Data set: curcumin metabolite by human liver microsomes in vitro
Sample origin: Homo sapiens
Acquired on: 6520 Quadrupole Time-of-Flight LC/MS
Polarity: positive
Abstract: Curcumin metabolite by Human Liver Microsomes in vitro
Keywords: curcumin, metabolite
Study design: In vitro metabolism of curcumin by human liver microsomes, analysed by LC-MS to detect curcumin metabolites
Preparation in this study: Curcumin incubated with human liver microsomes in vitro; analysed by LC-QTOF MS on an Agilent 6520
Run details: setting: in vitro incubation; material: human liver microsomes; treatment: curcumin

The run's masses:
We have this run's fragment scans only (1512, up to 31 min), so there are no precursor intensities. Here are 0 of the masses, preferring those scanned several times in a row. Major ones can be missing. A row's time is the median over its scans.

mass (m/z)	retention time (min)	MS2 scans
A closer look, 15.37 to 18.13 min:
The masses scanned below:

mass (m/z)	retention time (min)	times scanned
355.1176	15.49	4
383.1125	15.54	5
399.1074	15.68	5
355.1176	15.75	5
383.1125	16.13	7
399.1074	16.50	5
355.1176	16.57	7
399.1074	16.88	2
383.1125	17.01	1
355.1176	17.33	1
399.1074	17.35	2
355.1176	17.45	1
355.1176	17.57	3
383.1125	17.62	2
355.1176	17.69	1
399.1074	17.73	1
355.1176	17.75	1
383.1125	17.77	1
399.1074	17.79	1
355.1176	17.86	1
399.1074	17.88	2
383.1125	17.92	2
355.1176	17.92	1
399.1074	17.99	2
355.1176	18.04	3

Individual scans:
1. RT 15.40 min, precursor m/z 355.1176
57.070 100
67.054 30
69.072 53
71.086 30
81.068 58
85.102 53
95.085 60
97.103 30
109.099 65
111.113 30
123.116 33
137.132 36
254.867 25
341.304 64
Best ion formula, uncertain: C20H19O6+. Much of the strong signal is not assigned to this ion.

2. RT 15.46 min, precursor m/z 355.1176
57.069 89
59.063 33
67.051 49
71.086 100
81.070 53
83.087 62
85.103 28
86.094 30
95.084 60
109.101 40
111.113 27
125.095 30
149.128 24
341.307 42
Low-mass fragments fit 149.128 C6H17N2O2+, 109.101 C8H13+, 81.070 C6H9+, 71.086 C5H11+, 57.069 C4H9+.

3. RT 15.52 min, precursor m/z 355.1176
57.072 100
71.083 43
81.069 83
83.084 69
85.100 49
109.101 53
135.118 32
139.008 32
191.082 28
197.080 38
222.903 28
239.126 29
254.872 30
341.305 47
Best ion formula, uncertain: C20H19O6+. Much of the strong signal is not assigned to this ion.

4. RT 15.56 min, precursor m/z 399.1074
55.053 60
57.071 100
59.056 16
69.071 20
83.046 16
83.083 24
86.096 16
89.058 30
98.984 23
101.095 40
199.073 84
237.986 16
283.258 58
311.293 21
Low-mass fragments fit 86.096 C5H12N+, 57.071 C4H9+, 55.053 C4H7+. Possible markers: 86.096 (leucine or isoleucine immonium).

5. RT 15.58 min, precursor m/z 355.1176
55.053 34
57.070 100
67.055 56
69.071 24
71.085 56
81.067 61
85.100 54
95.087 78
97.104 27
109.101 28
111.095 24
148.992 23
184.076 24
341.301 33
Best ion formula, uncertain: C20H19O6+. Much of the strong signal is not assigned to this ion.

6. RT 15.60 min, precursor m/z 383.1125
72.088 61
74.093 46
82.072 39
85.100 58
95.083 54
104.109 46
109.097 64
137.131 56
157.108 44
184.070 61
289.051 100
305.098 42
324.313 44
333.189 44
Low-mass fragments fit 137.131 C10H17+.

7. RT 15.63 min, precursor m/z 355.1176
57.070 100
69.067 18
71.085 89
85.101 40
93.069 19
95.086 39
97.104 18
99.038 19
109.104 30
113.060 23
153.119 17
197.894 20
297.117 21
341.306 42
Best ion formula, uncertain: C20H19O6+. Much of the strong signal is not assigned to this ion.

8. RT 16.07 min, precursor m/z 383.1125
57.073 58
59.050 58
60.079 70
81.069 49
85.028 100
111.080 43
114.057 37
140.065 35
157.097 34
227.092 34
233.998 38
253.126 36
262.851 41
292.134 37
Low-mass fragments fit 85.028 C4H5O2+, 59.050 C3H7O+. Possible markers: 85.028 (the acylcarnitine marker).

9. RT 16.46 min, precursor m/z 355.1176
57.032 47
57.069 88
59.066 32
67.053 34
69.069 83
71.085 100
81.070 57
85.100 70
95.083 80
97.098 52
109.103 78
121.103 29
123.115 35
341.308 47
Best ion formula, uncertain: C20H19O6+. Much of the strong signal is not assigned to this ion.

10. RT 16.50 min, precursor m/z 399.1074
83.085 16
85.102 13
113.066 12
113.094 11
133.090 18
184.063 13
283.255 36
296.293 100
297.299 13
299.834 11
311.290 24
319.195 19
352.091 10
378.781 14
Low-mass fragments fit 83.085 C6H11+.

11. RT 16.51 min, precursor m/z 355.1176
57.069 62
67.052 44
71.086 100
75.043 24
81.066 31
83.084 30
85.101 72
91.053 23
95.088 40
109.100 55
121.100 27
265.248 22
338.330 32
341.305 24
Best ion formula, uncertain: C20H19O6+.

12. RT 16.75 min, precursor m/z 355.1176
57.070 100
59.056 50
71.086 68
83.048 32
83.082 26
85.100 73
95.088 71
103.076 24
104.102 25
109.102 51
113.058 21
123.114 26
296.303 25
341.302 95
Low-mass fragments fit 109.102 C8H13+, 103.076 C5H11O2+, 85.100 C6H13+, 71.086 C5H11+, 57.070 C4H9+.

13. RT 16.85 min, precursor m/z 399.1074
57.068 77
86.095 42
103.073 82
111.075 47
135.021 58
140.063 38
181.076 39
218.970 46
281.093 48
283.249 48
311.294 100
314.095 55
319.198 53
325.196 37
Unknown.

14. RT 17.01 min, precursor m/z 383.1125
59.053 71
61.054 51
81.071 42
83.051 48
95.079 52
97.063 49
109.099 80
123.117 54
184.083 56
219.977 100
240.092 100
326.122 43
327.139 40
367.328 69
Low-mass fragments fit 123.117 C9H15+.

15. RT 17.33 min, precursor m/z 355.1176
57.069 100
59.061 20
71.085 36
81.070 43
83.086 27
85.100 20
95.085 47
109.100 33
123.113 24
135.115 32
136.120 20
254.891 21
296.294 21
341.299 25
Best ion formula, uncertain: C20H19O6+. Much of the strong signal is not assigned to this ion.

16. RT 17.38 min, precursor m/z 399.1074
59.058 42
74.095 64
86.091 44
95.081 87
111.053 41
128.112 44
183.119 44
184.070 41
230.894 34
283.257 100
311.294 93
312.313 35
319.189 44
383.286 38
Low-mass fragments fit 74.095 C4H12N+.

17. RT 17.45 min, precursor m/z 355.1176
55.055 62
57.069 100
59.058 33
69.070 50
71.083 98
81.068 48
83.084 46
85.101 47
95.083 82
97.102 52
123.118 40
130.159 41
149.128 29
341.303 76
Low-mass fragments fit 149.128 C6H17N2O2+, 130.159 C8H20N+, 97.102 C7H13+, 85.101 C6H13+, 69.070 C5H9+, 55.055 C4H7+.

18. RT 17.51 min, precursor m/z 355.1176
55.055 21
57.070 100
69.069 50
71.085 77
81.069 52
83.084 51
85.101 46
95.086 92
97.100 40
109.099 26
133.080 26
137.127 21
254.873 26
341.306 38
Best ion formula, uncertain: C20H19O6+.

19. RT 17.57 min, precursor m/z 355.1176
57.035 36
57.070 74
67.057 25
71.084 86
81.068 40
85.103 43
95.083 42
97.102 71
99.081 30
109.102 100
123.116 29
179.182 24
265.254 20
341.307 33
Best ion formula, uncertain: C20H19O6+. Much of the strong signal is not assigned to this ion.

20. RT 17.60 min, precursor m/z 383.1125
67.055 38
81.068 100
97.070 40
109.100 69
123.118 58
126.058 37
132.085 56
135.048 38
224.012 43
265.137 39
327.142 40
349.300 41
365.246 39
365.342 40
Low-mass fragments fit 109.100 C8H13+, 67.055 C5H7+.

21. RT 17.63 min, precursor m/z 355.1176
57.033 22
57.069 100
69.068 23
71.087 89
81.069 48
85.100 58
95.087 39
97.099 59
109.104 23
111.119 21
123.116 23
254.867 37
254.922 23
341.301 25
Low-mass fragments fit 123.116 C9H15+, 81.069 C6H9+, 57.033 C3H5O+.

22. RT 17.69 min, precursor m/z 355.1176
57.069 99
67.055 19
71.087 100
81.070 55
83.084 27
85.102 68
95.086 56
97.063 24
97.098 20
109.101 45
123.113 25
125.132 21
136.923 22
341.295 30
Low-mass fragments fit 125.132 C9H17+, 109.101 C8H13+, 81.070 C6H9+, 67.055 C5H7+, 57.069 C4H9+.

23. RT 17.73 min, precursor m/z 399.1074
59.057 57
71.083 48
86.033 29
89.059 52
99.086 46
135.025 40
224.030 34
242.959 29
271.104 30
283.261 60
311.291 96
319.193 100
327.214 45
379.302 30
Low-mass fragments fit 89.059 C4H9O2+. Possible markers: 89.059 (polyethylene glycol unit).

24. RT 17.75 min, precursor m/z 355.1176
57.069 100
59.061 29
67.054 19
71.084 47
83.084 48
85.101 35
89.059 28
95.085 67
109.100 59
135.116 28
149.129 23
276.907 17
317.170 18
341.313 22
Best ion formula, uncertain: C20H19O6+.

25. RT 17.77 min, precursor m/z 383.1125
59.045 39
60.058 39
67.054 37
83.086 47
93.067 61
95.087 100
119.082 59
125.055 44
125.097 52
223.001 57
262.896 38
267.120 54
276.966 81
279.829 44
Low-mass fragments fit 125.097 C8H13O+, 83.086 C6H11+, 67.054 C5H7+.

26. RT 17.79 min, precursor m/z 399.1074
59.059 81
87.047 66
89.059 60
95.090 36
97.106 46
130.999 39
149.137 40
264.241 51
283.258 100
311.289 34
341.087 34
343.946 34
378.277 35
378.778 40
Low-mass fragments fit 89.059 C4H9O2+, 59.059 C2H7N2+. Possible markers: 89.059 (polyethylene glycol unit).

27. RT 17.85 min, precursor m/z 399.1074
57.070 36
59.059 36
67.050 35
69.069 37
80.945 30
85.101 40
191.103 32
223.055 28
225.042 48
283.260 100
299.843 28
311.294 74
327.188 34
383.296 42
Low-mass fragments fit 85.101 C6H13+, 57.070 C4H9+.

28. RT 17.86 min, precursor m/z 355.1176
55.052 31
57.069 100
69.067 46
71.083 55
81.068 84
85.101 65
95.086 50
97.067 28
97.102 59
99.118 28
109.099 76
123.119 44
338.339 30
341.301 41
Low-mass fragments fit 97.102 C7H13+, 95.086 C7H11+, 85.101 C6H13+.

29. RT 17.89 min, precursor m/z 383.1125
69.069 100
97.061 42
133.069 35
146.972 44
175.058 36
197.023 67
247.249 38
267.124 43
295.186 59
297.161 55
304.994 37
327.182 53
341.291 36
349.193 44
Best ion formula, uncertain: C21H19O7+. Much of the strong signal is not assigned to this ion.

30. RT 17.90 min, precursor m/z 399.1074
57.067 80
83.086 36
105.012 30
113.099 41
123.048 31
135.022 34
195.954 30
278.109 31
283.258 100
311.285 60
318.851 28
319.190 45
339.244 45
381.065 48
Low-mass fragments fit 83.086 C6H11+.

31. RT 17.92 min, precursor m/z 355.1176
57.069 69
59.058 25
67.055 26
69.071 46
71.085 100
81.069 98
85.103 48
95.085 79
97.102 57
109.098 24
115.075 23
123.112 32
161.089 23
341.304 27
Best ion formula, uncertain: C20H19O6+.

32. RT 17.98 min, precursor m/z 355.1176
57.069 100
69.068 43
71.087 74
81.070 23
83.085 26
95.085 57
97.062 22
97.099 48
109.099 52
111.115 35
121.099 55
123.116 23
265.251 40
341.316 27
Best ion formula, uncertain: C20H19O6+. Much of the strong signal is not assigned to this ion.

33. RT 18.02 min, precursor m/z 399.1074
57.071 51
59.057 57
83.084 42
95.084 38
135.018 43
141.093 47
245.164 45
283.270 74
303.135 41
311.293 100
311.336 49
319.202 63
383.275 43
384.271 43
Low-mass fragments fit 83.084 C6H11+.

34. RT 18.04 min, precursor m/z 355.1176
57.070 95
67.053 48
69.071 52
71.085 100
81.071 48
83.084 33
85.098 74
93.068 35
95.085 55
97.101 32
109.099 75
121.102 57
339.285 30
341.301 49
Best ion formula, uncertain: C20H19O6+. Much of the strong signal is not assigned to this ion.

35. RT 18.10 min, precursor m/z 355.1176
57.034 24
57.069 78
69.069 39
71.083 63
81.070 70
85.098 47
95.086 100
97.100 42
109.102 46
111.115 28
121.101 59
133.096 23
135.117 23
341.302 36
Best ion formula, uncertain: C20H19O6+. Much of the strong signal is not assigned to this ion.

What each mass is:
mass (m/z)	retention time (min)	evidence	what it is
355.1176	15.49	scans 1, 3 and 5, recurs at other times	tentatively C20H19O6+ (the spectrum may be mixed) (perhaps background, or a peak's tail)
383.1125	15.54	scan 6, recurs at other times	no label (perhaps background, or a peak's tail)
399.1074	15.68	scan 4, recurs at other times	no label (perhaps background, or a peak's tail)
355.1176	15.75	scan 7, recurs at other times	tentatively C20H19O6+ (the spectrum may be mixed) (perhaps background, or a peak's tail)
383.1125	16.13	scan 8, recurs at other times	no label (perhaps background, or a peak's tail)
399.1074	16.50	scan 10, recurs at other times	no label (perhaps background, or a peak's tail)
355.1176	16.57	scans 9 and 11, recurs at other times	tentatively C20H19O6+ (the spectrum may be mixed) (perhaps background, or a peak's tail)
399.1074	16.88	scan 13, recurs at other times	no label (perhaps background, or a peak's tail)
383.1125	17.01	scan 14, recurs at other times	no label (perhaps background, or a peak's tail)
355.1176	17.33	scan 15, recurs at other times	tentatively C20H19O6+ (the spectrum may be mixed) (perhaps background, or a peak's tail)
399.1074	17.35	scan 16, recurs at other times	no label (perhaps background, or a peak's tail)
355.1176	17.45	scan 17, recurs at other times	no label (perhaps background, or a peak's tail)
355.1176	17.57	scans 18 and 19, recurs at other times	tentatively C20H19O6+ (perhaps background, or a peak's tail)
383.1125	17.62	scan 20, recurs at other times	no label (perhaps background, or a peak's tail)
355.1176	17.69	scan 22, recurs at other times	no label (perhaps background, or a peak's tail)
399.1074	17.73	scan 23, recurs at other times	no label (perhaps background, or a peak's tail)
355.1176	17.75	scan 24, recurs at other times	tentatively C20H19O6+ (perhaps background, or a peak's tail)
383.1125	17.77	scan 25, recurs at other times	no label (perhaps background, or a peak's tail)
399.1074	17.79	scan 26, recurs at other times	no label (perhaps background, or a peak's tail)
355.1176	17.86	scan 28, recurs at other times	no label (perhaps background, or a peak's tail)
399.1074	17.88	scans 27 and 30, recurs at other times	no label (perhaps background, or a peak's tail)
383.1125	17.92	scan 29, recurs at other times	tentatively C21H19O7+ (the spectrum may be mixed) (perhaps background, or a peak's tail)
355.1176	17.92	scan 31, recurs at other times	tentatively C20H19O6+ (perhaps background, or a peak's tail)
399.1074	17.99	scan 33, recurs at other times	no label (perhaps background, or a peak's tail)
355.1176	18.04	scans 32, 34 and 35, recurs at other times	tentatively C20H19O6+ (the spectrum may be mixed) (perhaps background, or a peak's tail)